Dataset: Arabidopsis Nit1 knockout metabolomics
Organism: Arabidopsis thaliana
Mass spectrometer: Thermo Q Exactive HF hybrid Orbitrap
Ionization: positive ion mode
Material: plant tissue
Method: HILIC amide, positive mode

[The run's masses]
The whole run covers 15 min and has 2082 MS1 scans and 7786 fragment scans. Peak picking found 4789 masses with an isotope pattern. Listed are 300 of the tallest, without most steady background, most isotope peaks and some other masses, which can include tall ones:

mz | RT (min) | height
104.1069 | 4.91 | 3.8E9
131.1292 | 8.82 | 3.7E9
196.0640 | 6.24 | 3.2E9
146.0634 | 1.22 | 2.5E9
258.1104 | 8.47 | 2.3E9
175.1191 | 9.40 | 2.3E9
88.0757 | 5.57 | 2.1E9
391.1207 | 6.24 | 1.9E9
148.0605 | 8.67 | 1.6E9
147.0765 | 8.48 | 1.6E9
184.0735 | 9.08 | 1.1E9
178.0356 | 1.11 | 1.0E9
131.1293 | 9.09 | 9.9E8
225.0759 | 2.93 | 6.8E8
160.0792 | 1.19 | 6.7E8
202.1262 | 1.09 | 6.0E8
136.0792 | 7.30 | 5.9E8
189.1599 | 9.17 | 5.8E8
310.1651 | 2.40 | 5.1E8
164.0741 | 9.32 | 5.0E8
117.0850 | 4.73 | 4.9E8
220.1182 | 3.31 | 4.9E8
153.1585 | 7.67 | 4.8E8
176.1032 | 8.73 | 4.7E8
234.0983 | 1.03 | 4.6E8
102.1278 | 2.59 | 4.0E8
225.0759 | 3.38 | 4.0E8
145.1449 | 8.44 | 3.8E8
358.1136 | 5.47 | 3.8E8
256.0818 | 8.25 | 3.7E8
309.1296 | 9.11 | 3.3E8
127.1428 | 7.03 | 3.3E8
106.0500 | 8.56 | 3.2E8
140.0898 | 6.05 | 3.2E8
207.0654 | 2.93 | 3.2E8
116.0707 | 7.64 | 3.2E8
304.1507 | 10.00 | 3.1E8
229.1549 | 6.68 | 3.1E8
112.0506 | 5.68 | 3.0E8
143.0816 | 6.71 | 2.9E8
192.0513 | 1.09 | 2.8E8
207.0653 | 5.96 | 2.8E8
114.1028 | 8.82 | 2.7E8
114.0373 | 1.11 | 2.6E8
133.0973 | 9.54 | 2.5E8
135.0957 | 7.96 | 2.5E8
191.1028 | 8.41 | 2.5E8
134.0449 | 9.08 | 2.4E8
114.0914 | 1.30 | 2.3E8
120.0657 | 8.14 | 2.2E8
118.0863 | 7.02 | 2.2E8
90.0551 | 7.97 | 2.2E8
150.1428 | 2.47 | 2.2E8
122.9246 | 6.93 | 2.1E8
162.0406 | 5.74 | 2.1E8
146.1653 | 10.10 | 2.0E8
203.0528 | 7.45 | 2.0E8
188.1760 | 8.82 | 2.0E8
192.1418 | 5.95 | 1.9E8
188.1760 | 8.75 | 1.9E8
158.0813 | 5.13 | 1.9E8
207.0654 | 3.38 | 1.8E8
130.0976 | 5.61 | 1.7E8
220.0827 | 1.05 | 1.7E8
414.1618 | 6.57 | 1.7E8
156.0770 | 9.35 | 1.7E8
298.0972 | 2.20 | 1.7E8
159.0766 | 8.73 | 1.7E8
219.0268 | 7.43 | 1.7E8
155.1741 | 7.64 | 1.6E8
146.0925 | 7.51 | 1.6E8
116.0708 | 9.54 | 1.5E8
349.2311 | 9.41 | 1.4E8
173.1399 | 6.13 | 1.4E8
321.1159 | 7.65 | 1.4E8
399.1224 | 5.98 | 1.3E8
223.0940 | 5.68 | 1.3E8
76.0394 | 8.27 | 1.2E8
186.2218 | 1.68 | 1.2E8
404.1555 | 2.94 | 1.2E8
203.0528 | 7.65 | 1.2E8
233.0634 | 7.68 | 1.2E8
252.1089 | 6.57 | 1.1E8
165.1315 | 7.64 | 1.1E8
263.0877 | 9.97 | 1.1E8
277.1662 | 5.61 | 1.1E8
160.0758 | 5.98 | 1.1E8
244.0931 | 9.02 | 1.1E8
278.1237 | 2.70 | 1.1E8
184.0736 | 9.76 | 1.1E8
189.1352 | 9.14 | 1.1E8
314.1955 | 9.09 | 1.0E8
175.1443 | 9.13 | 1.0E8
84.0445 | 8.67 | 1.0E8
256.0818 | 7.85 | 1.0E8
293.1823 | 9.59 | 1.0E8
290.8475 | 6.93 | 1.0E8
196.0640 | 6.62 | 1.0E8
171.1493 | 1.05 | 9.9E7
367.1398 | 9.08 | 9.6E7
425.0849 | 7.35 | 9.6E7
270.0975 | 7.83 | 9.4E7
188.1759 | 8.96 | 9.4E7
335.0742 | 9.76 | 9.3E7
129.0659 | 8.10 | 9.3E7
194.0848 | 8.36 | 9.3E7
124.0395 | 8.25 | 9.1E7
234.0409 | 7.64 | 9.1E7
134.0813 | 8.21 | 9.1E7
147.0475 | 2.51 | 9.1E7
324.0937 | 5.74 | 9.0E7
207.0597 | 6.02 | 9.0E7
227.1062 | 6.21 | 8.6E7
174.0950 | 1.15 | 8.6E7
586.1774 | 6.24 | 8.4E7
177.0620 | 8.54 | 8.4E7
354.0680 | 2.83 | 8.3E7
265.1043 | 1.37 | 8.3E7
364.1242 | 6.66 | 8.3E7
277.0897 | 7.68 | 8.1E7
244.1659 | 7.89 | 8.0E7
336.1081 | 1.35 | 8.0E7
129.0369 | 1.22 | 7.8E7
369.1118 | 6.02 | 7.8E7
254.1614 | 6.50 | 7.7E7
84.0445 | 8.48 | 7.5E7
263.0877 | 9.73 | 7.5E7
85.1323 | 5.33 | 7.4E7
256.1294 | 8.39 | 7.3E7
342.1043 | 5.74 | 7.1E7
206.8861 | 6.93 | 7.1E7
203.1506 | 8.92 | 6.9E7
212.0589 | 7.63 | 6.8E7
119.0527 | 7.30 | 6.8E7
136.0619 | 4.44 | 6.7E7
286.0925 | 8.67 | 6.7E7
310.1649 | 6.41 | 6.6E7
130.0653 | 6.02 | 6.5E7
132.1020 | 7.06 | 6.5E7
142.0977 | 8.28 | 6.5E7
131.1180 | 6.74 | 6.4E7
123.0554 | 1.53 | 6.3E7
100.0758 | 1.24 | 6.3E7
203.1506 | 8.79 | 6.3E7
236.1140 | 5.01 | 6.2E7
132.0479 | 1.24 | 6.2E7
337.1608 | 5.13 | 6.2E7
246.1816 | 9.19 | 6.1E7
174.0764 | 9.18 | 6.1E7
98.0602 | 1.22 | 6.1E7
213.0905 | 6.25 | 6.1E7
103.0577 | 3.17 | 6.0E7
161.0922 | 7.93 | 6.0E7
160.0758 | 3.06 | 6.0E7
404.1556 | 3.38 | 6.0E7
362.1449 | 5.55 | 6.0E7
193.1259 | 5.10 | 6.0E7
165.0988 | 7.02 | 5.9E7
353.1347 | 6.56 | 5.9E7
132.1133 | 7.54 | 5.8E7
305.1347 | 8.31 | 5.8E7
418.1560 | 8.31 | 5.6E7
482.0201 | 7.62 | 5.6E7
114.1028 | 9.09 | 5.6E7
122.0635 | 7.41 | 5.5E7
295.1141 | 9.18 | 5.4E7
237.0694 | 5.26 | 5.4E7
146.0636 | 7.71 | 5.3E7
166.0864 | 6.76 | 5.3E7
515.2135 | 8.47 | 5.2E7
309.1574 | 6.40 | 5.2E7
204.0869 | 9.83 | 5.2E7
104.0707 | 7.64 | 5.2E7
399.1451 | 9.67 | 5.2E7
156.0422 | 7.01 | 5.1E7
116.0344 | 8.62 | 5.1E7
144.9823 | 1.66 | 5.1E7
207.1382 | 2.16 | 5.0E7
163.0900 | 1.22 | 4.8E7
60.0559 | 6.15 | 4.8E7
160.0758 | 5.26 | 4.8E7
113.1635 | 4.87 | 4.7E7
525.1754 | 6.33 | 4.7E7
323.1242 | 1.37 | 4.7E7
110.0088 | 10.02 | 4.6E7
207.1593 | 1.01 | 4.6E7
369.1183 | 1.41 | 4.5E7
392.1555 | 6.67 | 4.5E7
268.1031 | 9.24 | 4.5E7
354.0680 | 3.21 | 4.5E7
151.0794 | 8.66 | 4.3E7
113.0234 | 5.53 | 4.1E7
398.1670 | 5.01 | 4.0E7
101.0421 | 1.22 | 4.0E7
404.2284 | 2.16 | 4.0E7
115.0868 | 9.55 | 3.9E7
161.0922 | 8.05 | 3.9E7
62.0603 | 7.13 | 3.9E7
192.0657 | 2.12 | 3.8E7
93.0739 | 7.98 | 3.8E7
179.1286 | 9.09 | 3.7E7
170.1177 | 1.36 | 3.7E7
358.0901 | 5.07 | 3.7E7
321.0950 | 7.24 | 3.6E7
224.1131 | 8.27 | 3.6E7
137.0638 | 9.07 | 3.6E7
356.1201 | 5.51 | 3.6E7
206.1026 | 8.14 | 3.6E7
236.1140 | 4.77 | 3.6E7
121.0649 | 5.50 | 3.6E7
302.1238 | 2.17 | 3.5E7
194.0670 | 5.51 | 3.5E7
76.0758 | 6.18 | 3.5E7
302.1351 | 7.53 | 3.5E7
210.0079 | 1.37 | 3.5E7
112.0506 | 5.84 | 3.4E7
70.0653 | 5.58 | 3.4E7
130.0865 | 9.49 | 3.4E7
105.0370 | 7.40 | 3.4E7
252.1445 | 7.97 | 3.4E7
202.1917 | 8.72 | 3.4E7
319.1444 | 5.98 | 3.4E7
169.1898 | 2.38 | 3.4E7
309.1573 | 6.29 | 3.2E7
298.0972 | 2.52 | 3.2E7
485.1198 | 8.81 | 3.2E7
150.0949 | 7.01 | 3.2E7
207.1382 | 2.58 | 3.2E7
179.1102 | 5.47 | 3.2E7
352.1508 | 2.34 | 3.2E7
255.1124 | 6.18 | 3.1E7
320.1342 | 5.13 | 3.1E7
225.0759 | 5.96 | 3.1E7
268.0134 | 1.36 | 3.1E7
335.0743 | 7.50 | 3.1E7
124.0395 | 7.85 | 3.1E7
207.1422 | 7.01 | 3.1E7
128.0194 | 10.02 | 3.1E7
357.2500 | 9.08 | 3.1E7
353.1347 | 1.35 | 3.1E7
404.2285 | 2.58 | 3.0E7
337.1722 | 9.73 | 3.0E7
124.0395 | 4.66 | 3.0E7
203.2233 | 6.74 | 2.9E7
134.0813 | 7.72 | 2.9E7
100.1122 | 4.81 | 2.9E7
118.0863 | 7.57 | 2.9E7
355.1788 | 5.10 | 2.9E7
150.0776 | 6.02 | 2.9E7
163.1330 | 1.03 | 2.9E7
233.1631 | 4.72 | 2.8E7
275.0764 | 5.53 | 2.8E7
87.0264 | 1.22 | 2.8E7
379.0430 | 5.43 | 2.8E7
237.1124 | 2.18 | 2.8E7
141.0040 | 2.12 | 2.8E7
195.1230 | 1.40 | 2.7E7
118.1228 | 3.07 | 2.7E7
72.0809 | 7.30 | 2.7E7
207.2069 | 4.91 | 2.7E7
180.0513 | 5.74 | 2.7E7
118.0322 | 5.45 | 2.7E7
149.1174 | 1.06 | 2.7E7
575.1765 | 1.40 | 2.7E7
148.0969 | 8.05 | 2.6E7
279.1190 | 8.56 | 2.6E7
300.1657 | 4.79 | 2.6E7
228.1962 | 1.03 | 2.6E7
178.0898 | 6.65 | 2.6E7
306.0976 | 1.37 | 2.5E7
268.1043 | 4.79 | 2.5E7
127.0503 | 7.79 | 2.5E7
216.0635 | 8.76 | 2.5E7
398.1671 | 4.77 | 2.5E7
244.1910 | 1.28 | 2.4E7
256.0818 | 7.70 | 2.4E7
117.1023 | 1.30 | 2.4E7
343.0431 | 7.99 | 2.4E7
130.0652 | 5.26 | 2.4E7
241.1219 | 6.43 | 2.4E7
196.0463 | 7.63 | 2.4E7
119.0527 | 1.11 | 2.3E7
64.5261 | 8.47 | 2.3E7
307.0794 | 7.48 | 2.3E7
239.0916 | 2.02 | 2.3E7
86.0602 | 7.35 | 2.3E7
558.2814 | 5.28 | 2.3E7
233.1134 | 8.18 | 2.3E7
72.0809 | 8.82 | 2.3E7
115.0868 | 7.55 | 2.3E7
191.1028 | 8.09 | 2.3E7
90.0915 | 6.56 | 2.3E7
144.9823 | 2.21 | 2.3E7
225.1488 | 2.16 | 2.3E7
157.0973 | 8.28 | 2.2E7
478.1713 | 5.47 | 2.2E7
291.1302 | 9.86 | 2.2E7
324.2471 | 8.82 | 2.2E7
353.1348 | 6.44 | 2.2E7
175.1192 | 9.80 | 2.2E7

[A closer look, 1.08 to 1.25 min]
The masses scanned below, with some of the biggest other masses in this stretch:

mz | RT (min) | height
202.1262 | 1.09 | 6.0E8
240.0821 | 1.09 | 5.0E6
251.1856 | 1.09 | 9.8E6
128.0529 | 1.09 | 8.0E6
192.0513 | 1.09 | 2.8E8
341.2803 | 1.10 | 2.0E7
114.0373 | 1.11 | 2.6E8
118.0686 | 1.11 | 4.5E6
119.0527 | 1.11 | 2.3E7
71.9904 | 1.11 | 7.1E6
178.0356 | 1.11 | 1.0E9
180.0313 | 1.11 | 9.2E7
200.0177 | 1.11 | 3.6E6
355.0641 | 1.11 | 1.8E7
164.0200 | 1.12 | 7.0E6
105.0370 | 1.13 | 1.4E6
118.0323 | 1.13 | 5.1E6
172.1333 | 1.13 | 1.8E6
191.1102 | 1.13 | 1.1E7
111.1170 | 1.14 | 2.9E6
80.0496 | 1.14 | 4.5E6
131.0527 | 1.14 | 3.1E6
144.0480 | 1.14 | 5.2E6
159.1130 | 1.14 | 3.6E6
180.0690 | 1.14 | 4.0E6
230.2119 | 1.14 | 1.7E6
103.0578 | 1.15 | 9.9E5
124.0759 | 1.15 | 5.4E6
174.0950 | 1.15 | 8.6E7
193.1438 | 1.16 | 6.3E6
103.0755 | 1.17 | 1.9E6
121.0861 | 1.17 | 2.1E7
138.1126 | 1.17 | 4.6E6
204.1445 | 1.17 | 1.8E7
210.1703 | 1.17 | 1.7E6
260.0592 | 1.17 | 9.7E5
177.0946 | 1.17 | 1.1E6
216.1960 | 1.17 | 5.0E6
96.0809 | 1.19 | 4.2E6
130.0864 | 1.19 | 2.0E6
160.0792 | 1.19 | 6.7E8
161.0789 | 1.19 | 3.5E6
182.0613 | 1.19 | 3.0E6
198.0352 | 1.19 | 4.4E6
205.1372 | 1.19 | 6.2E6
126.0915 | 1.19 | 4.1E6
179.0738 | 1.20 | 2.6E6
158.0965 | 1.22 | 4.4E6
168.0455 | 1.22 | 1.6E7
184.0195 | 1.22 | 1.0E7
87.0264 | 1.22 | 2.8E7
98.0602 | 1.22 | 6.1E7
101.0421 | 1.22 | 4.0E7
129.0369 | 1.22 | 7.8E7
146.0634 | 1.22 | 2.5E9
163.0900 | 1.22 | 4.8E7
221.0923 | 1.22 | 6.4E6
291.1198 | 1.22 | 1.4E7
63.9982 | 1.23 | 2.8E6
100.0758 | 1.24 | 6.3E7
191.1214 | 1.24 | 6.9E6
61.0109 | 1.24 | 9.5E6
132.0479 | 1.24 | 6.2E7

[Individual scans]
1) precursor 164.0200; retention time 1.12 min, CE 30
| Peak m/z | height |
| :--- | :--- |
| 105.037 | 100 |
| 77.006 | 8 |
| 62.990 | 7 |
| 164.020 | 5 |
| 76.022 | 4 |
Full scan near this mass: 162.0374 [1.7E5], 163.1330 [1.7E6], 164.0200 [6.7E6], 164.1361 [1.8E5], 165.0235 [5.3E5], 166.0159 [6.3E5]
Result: Ion formula C5H10NOS2+; adduct and structure open. Confidence 1.00.
Fragment ions: 164.020 C5H10NOS2+ precursor; 105.037 C4H9OS+ (loss of CHNS); 77.006 C2H5OS+ (loss of C3H5NS); 62.990 CH3OS+ (loss of C4H7NS)

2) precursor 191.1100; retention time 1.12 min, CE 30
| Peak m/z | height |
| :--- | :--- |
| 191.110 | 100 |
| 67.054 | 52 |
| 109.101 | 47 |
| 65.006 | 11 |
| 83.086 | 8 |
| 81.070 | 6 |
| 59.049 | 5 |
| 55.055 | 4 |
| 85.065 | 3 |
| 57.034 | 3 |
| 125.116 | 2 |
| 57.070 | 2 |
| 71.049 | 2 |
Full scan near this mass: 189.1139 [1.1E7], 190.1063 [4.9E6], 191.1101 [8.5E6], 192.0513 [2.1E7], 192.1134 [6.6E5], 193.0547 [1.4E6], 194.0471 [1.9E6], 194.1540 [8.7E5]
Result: Ion formula C9H19O2S+; adduct and structure open. Confidence 0.99.
Fragment ions: 191.110 C9H19O2S+ precursor; 109.101 C8H13+; 85.065 C5H9O+ (loss of C4H10OS); 83.086 C6H11+ (loss of C3H8O2S); 81.070 C6H9+; 67.054 C5H7+; 65.006 CH5OS+ (loss of C8H14O); 59.049 C3H7O+ (loss of C6H12OS); 57.034 C3H5O+ (loss of C6H14OS); 55.055 C4H7+ (loss of C5H12O2S)

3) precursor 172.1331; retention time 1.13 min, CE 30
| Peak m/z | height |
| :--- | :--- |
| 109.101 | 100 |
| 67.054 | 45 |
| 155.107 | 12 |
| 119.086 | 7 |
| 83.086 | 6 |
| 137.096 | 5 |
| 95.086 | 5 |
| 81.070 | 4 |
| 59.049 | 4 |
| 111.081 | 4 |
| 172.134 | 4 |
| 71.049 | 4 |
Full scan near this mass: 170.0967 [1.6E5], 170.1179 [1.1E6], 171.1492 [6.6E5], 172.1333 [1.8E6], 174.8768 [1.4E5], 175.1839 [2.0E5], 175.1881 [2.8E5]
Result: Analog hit: FA 9:2 | [M+H]+ | delta +17.0265 | +H3N. That gives C9H18NO2+. Suggests ammonia added, most simply the ammonium adduct of the same compound. The link is tentative.
Fragment ions: 172.134 C9H18NO2+ precursor; 155.107 C9H15O2+ (loss of NH3); 137.096 C9H13O+ (loss of H2O + NH3); 119.086 C9H11+ (loss of 2 H2O + NH3); 111.081 C7H11O+ (loss of C2H7NO); 109.101 C8H13+ (loss of CH5NO2); 95.086 C7H11+ (loss of C2H7NO2); 83.086 C6H11+ (loss of C3H7NO2); 81.070 C6H9+ (loss of C3H9NO2); 71.049 C4H7O+ (loss of C5H11NO); 67.054 C5H7+ (loss of C4H11NO2); 59.049 C3H7O+ (loss of C6H11NO)

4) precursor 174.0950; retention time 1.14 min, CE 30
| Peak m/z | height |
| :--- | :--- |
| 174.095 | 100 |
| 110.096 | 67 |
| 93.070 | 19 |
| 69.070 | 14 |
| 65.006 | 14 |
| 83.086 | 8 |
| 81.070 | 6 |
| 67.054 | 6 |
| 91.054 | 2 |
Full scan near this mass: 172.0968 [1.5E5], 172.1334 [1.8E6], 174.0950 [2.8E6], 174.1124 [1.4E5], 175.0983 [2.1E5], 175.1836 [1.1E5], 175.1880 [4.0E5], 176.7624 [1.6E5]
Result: Ion formula C8H16NOS+; adduct and structure open. Confidence 1.00.
Fragment ions: 174.095 C8H16NOS+ precursor; 110.096 C7H12N+ (loss of CH4OS); 93.070 C7H9+; 83.086 C6H11+ (loss of C2H5NOS); 81.070 C6H9+ (loss of C2H7NOS); 69.070 C5H9+ (loss of C3H7NOS); 67.054 C5H7+ (loss of C3H9NOS); 65.006 CH5OS+ (loss of C7H11N)

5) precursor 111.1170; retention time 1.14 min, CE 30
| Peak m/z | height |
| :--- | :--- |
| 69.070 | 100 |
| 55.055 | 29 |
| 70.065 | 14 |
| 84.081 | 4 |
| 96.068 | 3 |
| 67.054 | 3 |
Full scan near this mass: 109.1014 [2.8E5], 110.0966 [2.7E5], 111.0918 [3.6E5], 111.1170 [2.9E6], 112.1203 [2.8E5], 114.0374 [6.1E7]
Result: Level 4: C8H15+.
Fragment ions: 69.070 C5H9+ (loss of C3H6); 55.055 C4H7+ (loss of C4H8)

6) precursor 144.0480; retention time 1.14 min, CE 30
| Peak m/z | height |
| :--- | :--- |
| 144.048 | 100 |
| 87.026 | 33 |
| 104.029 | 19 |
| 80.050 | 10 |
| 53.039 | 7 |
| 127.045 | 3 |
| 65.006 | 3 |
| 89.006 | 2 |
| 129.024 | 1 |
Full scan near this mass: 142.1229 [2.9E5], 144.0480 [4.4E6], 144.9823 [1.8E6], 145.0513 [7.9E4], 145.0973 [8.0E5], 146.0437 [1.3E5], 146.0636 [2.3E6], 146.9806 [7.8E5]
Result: Ion formula C6H10NOS+; adduct and structure open. Confidence 0.99.
Fragment ions: 144.048 C6H10NOS+ precursor; 89.006 C3H5OS+ (loss of C3H5N); 87.026 C4H7S+ (loss of C2H3NO); 80.050 C5H6N+ (loss of CH4OS); 65.006 CH5OS+ (loss of C5H5N); 53.039 C4H5+ (loss of C2H5NOS)

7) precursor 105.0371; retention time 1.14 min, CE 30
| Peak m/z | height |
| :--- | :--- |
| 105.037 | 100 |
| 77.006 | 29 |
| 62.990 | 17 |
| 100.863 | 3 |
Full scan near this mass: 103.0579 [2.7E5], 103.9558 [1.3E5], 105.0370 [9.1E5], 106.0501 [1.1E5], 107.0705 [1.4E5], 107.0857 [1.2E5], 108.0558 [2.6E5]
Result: Appears at about the same time as scan 1, whose fragments include this mass, so it may be a piece formed before the scan. From this scan alone: Ion formula C4H9OS+; adduct and structure open. Possibly formed in the source. Confidence 1.00.
Fragment ions: 105.037 C4H9OS+ precursor; 77.006 C2H5OS+ (loss of C2H4); 62.990 CH3OS+ (loss of C3H6)

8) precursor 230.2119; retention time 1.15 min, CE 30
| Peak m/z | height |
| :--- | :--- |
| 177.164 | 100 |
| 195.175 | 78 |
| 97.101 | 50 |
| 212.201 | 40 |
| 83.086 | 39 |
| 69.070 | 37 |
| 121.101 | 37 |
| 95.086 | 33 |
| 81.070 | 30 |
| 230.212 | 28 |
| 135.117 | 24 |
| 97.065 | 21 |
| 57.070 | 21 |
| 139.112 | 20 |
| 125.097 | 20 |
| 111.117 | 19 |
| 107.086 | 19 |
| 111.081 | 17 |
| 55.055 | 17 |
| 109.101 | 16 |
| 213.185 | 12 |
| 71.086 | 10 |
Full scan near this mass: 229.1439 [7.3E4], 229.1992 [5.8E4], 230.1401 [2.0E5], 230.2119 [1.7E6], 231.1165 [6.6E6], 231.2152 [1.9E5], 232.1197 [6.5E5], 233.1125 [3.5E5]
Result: Ion formula C13H28NO2+; adduct and structure open. Confidence 0.99.
Fragment ions: 230.212 C13H28NO2+ precursor; 213.185 C13H25O2+ (loss of NH3); 212.201 C13H26NO+ (loss of H2O); 195.175 C13H23O+ (loss of H2O + NH3); 177.164 C13H21+ (loss of 2 H2O + NH3); 135.117 C10H15+; 125.097 C8H13O+; 121.101 C9H13+; 111.117 C8H15+ (loss of C5H13NO2); 111.081 C7H11O+; 109.101 C8H13+; 107.086 C8H11+; 97.101 C7H13+ (loss of C6H15NO2); 97.065 C6H9O+; 95.086 C7H11+; 83.086 C6H11+ (loss of C7H17NO2); 81.070 C6H9+; 71.086 C5H11+ (loss of C8H17NO2); 69.070 C5H9+ (loss of C8H19NO2); 57.070 C4H9+ (loss of C9H19NO2); 55.055 C4H7+ (loss of C9H21NO2)

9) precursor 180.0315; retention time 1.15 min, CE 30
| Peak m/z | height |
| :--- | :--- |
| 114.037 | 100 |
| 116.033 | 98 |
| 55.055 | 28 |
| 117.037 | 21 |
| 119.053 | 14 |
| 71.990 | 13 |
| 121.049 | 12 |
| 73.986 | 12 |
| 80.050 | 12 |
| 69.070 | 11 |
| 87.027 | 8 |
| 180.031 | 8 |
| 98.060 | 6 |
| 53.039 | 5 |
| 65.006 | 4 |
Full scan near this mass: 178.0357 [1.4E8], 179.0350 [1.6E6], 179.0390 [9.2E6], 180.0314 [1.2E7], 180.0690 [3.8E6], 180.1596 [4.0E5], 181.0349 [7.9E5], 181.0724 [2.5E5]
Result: By mass alone: 98.060 C5H8NO+, 55.055 C4H7+. No confident formula. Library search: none.

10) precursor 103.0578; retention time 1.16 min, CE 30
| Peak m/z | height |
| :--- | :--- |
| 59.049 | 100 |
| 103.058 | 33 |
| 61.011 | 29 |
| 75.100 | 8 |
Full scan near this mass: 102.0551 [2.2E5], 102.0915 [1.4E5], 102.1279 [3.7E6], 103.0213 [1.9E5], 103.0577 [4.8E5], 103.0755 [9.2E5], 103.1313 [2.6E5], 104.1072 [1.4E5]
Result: Best ion formula, uncertain: C5H11S+. This spectrum alone may not be enough to confirm it. The spectrum may be mixed.

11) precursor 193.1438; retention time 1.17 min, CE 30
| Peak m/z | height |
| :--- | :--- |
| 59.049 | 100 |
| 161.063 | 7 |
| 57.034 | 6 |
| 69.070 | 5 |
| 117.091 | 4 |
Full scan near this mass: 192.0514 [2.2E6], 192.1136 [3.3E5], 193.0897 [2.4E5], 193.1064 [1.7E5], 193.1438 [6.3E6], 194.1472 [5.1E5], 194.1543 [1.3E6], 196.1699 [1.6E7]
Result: Likely formula C9H20O4 ([M+H]+, ion C9H21O4+). Confidence 0.95.
Chance of each structure for C9H20O4 [M+H]+: 34% 2-[2-(2-hydroxypropoxy)propoxy]propan-1-ol, CC(O)COC(C)COC(C)CO; 28% 3-[3-(3-hydroxypropoxy)propoxy]propan-1-ol, OCCCOCCCOCCCO; 5% 1-[2-(2-hydroxypropoxy)propoxy]propan-2-ol, CC(O)COCC(C)OCC(C)O; 33% something else
Fragment ions: 117.091 C6H13O2+ (loss of C3H8O2); 69.070 C5H9+; 59.049 C3H7O+ (loss of C6H14O3); 57.034 C3H5O+

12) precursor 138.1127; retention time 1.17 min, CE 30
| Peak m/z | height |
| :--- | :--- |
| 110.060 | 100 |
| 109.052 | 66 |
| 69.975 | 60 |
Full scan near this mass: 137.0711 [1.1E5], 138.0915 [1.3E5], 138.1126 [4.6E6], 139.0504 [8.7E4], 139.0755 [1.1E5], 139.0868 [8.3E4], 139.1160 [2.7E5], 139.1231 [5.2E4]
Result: Best ion formula, uncertain: C5H16NO3+. Another ion of the same compound would help confirm this.

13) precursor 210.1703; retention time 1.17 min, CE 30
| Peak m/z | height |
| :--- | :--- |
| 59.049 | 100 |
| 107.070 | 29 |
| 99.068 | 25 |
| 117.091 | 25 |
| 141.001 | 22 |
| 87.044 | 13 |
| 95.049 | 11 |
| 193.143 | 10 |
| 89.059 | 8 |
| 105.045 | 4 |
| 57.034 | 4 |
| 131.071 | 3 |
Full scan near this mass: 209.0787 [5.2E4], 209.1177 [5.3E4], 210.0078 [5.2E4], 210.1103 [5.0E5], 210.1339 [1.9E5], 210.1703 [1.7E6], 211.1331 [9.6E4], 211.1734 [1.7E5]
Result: Appears at about the same time as scan 11, and together they fit one molecule, C9H20O4, as [M+H]+ there and [M+NH4]+ here. That would make the ion C9H24NO4+.
Fragment ions: 193.143 C9H21O4+ (loss of NH3); 117.091 C6H13O2+; 107.070 C4H11O3+ (loss of C5H13NO); 95.049 C6H7O+; 89.059 C4H9O2+; 87.044 C4H7O2+; 59.049 C3H7O+

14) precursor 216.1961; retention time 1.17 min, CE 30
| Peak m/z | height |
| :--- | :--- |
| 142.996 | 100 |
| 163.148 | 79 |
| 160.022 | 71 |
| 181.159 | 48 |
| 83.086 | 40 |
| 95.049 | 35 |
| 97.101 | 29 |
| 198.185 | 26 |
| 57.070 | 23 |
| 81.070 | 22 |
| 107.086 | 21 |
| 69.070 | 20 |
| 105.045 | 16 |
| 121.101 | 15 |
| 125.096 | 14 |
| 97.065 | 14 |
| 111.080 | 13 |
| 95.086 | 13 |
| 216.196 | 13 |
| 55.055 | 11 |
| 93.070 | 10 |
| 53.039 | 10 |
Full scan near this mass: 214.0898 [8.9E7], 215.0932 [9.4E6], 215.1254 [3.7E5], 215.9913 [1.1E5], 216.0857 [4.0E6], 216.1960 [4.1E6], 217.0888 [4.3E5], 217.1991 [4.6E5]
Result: Best ion formula, uncertain: C12H26NO2+. Confidence 0.52. The spectrum may be mixed.
Fragment ions: 216.196 C12H26NO2+ precursor; 198.185 C12H24NO+ (loss of H2O); 181.159 C12H21O+ (loss of H2O + NH3); 163.148 C12H19+ (loss of 2 H2O + NH3); 121.101 C9H13+; 111.080 C7H11O+; 107.086 C8H11+; 97.101 C7H13+ (loss of C5H13NO2); 97.065 C6H9O+; 95.086 C7H11+; 95.049 C6H7O+; 93.070 C7H9+; 83.086 C6H11+ (loss of C6H15NO2); 81.070 C6H9+; 69.070 C5H9+ (loss of C7H17NO2); 57.070 C4H9+ (loss of C8H17NO2); 55.055 C4H7+ (loss of C8H19NO2); 53.039 C4H5+

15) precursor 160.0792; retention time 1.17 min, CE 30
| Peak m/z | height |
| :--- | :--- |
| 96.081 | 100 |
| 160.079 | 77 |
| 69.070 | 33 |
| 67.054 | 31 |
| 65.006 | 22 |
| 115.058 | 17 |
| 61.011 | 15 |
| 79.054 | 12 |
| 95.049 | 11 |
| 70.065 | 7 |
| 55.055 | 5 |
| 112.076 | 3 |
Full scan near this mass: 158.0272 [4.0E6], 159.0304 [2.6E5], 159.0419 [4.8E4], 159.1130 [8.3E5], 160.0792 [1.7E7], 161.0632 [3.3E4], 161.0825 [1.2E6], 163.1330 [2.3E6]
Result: Ion formula C7H14NOS+; adduct and structure open. Confidence 0.98.
Fragment ions: 160.079 C7H14NOS+ precursor; 115.058 C6H11S+ (loss of CH3NO); 96.081 C6H10N+ (loss of CH4OS); 95.049 C6H7O+; 79.054 C6H7+; 70.065 C4H8N+ (loss of C3H6OS); 69.070 C5H9+ (loss of C2H5NOS); 67.054 C5H7+ (loss of C2H7NOS); 65.006 CH5OS+ (loss of C6H9N); 61.011 C2H5S+ (loss of C5H9NO); 55.055 C4H7+ (loss of C3H7NOS)

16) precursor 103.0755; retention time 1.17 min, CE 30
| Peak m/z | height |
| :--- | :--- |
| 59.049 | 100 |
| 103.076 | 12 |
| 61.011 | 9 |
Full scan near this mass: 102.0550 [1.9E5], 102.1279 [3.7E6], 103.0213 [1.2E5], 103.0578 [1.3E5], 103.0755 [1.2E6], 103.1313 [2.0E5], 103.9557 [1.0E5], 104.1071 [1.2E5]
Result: Ion formula C5H11O2+; adduct and structure open. Confidence 1.00.
Chance of each structure: 17% 2,4-Dimethyl-1,3-dioxolane, CC1COC(C)O1 as [M+H]+; 4% 2,2-dimethyl-1,3-dioxolane, CC1(C)OCCO1 as [M+H]+; 3% 2-(2-Methoxyethoxy)ethanol, COCCOCCO as [M+H-H2O]+; 76% something else
Fragment ions: 103.076 C5H11O2+ precursor; 59.049 C3H7O+ (loss of C2H4O)

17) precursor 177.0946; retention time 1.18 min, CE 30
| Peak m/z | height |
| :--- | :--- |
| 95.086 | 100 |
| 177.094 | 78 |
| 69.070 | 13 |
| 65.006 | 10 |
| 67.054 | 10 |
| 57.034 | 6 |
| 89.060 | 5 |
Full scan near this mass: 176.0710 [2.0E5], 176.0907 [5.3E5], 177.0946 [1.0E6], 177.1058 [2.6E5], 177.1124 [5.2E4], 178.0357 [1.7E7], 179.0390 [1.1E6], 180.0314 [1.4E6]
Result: Likely formula C8H16O2S ([M+H]+, ion C8H17O2S+). Confidence 0.73.
Fragment ions: 177.094 C8H17O2S+ precursor; 95.086 C7H11+; 69.070 C5H9+ (loss of C3H8O2S); 67.054 C5H7+; 65.006 CH5OS+ (loss of C7H12O); 57.034 C3H5O+ (loss of C5H12OS)

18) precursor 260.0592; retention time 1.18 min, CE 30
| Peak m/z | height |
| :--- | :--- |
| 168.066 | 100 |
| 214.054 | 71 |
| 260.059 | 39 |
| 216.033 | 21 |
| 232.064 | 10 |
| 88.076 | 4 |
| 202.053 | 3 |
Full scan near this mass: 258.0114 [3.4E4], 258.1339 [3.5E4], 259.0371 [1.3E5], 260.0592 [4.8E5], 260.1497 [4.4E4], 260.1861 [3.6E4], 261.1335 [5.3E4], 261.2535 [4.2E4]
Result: Ion formula C10H14NO5S+; adduct and structure open. Confidence 0.98.
Fragment ions: 260.059 C10H14NO5S+ precursor; 232.064 C9H14NO4S+ (loss of CO); 216.033 C8H10NO4S+ (loss of C2H4O); 214.054 C9H12NO3S+ (loss of CH2O2); 168.066 C8H10NO3+ (loss of C2H4O2S)

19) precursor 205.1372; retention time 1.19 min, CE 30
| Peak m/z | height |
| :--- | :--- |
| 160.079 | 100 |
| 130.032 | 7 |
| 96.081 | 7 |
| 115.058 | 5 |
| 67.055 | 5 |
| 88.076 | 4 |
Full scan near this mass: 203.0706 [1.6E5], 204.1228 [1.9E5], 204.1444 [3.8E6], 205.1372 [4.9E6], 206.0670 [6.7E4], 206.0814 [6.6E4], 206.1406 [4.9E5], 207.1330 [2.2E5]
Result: Best ion formula, uncertain: C9H21N2OS+. Confidence 0.83.
Fragment ions: 160.079 C7H14NOS+ (loss of C2H7N); 115.058 C6H11S+ (loss of C3H10N2O); 96.081 C6H10N+; 88.076 C4H10NO+ (loss of C5H11NS); 67.055 C5H7+

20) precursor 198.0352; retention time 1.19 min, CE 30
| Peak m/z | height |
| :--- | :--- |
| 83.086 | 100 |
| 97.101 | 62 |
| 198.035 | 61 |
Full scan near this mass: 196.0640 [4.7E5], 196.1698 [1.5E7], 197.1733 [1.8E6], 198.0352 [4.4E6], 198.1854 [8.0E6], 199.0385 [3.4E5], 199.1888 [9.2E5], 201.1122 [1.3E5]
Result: Appears at about the same time as scan 15, and the two masses fit one molecule, C7H13NOS, as [M+H]+ there and [M+K]+ here. [M+K]+ of C7H13NOS; best candidate, uncertain: 6-methylsulfinylhexanenitrile, C[S+]([O-])CCCCCC#N. Another ion of the same compound would help confirm this. Confidence 0.53. The spectrum may be mixed.
Fragment ions: 198.035 C7H13KNOS+ precursor; 97.101 C7H13+ (loss of KNOS); 83.086 C6H11+ (loss of CH2KNOS)

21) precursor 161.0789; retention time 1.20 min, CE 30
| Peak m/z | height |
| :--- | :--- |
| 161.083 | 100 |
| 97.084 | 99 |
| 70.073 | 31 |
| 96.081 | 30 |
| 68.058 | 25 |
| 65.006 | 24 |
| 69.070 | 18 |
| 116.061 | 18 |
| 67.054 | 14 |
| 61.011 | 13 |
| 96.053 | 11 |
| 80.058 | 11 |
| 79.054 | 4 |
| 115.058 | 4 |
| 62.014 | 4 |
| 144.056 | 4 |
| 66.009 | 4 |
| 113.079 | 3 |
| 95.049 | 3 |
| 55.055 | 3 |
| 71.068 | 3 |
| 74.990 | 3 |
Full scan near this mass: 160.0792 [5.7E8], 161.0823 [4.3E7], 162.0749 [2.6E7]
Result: Best ion formula, uncertain: C10H10NO+. The selected precursor is its M+1 isotope peak. The spectrum may be mixed.

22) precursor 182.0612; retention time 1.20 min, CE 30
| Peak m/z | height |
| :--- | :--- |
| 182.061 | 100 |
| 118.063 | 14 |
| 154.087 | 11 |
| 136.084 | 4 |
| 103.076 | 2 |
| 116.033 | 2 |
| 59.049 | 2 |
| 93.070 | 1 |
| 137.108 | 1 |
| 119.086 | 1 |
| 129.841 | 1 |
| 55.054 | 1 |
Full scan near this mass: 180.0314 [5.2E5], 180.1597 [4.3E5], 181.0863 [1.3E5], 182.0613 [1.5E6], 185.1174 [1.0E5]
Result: Elutes with scan 20, and the two masses fit one molecule, C7H13NOS, as [M+K]+ there and [M+Na]+ here. [M+Na]+ of C7H13NOS; best candidate, uncertain: 6-methylsulfinylhexanenitrile, C[S+]([O-])CCCCCC#N.

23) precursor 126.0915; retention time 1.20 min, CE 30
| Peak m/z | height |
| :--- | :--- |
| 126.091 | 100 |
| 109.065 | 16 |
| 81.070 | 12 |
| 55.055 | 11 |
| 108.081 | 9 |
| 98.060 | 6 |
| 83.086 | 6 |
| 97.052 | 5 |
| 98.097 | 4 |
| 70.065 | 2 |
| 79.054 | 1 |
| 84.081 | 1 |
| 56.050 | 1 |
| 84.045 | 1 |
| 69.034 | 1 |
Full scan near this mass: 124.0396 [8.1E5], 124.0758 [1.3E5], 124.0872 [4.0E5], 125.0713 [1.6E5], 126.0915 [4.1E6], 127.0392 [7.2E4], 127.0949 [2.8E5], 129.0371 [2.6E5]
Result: Ion formula C7H12NO+; adduct and structure open. Confidence 1.00.
Fragment ions: 126.091 C7H12NO+ precursor; 109.065 C7H9O+ (loss of NH3); 108.081 C7H10N+ (loss of H2O); 98.097 C6H12N+ (loss of CO); 98.060 C5H8NO+ (loss of C2H4); 84.081 C5H10N+ (loss of C2H2O); 84.045 C4H6NO+ (loss of C3H6); 83.086 C6H11+ (loss of HNCO); 81.070 C6H9+ (loss of CH3NO); 79.054 C6H7+ (loss of CH5NO); 70.065 C4H8N+ (loss of C3H4O); 56.050 C3H6N+ (loss of C4H6O); 55.055 C4H7+ (loss of C3H5NO)

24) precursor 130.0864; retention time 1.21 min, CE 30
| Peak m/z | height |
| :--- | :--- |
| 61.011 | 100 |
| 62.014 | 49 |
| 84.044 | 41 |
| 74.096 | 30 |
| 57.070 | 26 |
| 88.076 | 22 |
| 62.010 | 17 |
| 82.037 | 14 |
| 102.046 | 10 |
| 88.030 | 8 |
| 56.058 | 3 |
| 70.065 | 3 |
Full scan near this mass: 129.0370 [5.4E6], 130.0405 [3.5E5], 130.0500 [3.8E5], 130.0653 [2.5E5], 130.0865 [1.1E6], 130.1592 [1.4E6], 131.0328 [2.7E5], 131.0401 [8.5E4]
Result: Likely formula C6H11NO2 ([M+H]+, ion C6H12NO2+). Confidence 0.84. The spectrum may be mixed.
Fragment ions: 88.076 C4H10NO+ (loss of C2H2O); 84.044 C4H6NO+ (loss of C2H6O); 74.096 C4H12N+ (loss of C2O2); 57.070 C4H9+ (loss of C2H3NO2)

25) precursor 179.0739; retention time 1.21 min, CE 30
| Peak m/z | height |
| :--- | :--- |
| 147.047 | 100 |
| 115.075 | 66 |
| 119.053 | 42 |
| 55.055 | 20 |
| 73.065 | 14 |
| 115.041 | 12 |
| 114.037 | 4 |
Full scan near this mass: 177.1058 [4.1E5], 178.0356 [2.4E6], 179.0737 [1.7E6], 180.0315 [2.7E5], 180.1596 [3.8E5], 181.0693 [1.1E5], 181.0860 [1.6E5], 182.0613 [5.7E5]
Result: Likely formula C7H14O3S ([M+H]+, ion C7H15O3S+). Confidence 0.99.
Chance of each structure for C7H14O3S [M+H]+: 43% methyl 5-methylsulfinylpentanoate, COC(=O)CCCCS(C)=O; 57% something else
Fragment ions: 147.047 C6H11O2S+ (loss of CH4O); 119.053 C5H11OS+ (loss of C2H4O2); 115.075 C6H11O2+ (loss of CH4OS); 73.065 C4H9O+ (loss of C3H6O2S); 55.055 C4H7+ (loss of C3H8O3S)

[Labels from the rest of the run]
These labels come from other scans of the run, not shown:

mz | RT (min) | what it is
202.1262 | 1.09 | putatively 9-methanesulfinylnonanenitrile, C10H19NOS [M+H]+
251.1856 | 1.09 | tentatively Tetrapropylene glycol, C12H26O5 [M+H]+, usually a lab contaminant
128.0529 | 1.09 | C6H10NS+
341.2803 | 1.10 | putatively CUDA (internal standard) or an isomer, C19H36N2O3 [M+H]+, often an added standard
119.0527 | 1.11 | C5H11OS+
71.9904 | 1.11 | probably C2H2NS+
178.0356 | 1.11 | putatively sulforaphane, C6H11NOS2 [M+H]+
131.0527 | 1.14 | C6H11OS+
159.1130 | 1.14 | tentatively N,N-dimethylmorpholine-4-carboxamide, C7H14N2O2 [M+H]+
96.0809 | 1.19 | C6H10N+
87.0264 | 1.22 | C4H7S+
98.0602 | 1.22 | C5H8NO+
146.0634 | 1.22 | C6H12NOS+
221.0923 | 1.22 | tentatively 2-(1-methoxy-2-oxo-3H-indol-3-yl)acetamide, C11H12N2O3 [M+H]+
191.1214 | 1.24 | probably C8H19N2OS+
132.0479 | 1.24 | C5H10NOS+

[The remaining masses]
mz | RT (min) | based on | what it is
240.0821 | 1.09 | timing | probably [M+K]+ of the molecule that gives 202.1262 (putatively 9-methanesulfinylnonanenitrile)
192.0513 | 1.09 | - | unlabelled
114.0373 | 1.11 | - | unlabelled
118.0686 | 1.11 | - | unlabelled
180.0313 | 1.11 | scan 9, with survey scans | probably an isotope peak of 178.0356
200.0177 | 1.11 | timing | probably [M+Na]+ of the molecule that gives 178.0356 (putatively sulforaphane)
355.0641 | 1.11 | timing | probably [2M+H]+ of the molecule that gives 178.0356 (putatively sulforaphane)
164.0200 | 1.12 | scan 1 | C5H10NOS2+
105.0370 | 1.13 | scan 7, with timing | C4H9OS+, probably an in-source fragment of the molecule that gives 164.0200 (C5H10NOS2+)
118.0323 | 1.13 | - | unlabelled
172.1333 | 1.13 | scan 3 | C9H18NO2+
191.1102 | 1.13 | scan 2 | C9H19O2S+
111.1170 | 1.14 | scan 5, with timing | C8H15+, probably an in-source fragment of the molecule that gives 230.2119 (C13H28NO2+)
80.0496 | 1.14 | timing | probably an in-source fragment of the molecule that gives 144.0480 (C6H10NOS+)
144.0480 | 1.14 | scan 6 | C6H10NOS+
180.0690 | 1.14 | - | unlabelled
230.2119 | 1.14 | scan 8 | C13H28NO2+
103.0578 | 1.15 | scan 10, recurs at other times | tentatively C5H11S+ (the spectrum may be mixed) (perhaps background, or a peak's tail)
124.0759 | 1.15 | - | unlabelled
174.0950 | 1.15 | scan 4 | C8H16NOS+
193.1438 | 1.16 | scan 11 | probably C9H20O4 [M+H]+
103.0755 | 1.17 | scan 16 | C5H11O2+
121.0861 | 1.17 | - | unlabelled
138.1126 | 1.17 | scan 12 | tentatively C5H16NO3+
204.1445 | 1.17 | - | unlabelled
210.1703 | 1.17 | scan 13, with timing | probably [M+NH4]+ of the molecule that gives 193.1438 (C9H20O4)
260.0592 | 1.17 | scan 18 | C10H14NO5S+
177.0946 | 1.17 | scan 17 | probably C8H16O2S [M+H]+
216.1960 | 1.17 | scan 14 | tentatively C12H26NO2+ (the spectrum may be mixed)
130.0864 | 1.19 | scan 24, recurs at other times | probably C6H11NO2 [M+H]+ (the spectrum may be mixed) (perhaps background, or a peak's tail)
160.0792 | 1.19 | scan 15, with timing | probably [M+H]+ of the molecule that gives 198.0352 (tentatively 6-methylsulfinylhexanenitrile)
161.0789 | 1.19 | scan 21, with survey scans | probably an isotope peak of 160.0792
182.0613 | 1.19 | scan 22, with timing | probably [M+Na]+ of the molecule that gives 198.0352 (tentatively 6-methylsulfinylhexanenitrile)
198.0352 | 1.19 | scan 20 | tentatively 6-methylsulfinylhexanenitrile, C7H13NOS [M+K]+ (the spectrum may be mixed)
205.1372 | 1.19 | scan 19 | tentatively C9H21N2OS+
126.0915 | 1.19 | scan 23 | C7H12NO+
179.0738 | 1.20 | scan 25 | probably C7H14O3S [M+H]+
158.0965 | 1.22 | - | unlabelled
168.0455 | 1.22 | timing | probably [M+Na]+ of the molecule that gives 146.0634 (C6H11NOS)
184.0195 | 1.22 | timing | probably [M+K]+ of the molecule that gives 146.0634 (C6H11NOS)
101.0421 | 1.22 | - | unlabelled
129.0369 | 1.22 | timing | probably [M+H-NH3]+ of the molecule that gives 146.0634 (C6H11NOS)
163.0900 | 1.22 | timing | probably [M+NH4]+ of the molecule that gives 146.0634 (C6H11NOS)
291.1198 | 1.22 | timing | probably [2M+H]+ of the molecule that gives 146.0634 (C6H11NOS)
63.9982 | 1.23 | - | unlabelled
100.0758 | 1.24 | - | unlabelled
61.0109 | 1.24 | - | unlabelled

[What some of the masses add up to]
- At 1.09 min, 2 masses probably come from one molecule, putatively 9-methanesulfinylnonanenitrile (C10H19NOS): 202.1262 [M+H]+ and 240.0821 [M+K]+.
- At 1.11 min, 3 masses probably come from one molecule, putatively sulforaphane (C6H11NOS2): 178.0356 [M+H]+, 200.0177 [M+Na]+ and 355.0641 [2M+H]+.
- At 1.16 min, 2 masses probably come from one molecule, C9H20O4: 193.1438 [M+H]+ and 210.1703 [M+NH4]+.
- At 1.19 min, 3 masses probably come from one molecule, tentatively 6-methylsulfinylhexanenitrile (C7H13NOS): 198.0352 [M+K]+, 160.0792 [M+H]+ and 182.0613 [M+Na]+.
- At 1.22 min, 6 masses probably come from one molecule, C6H11NOS: 146.0634 [M+H]+, 168.0455 [M+Na]+, 163.0900 [M+NH4]+, 184.0195 [M+K]+, 291.1198 [2M+H]+ and 129.0369 [M+H-NH3]+.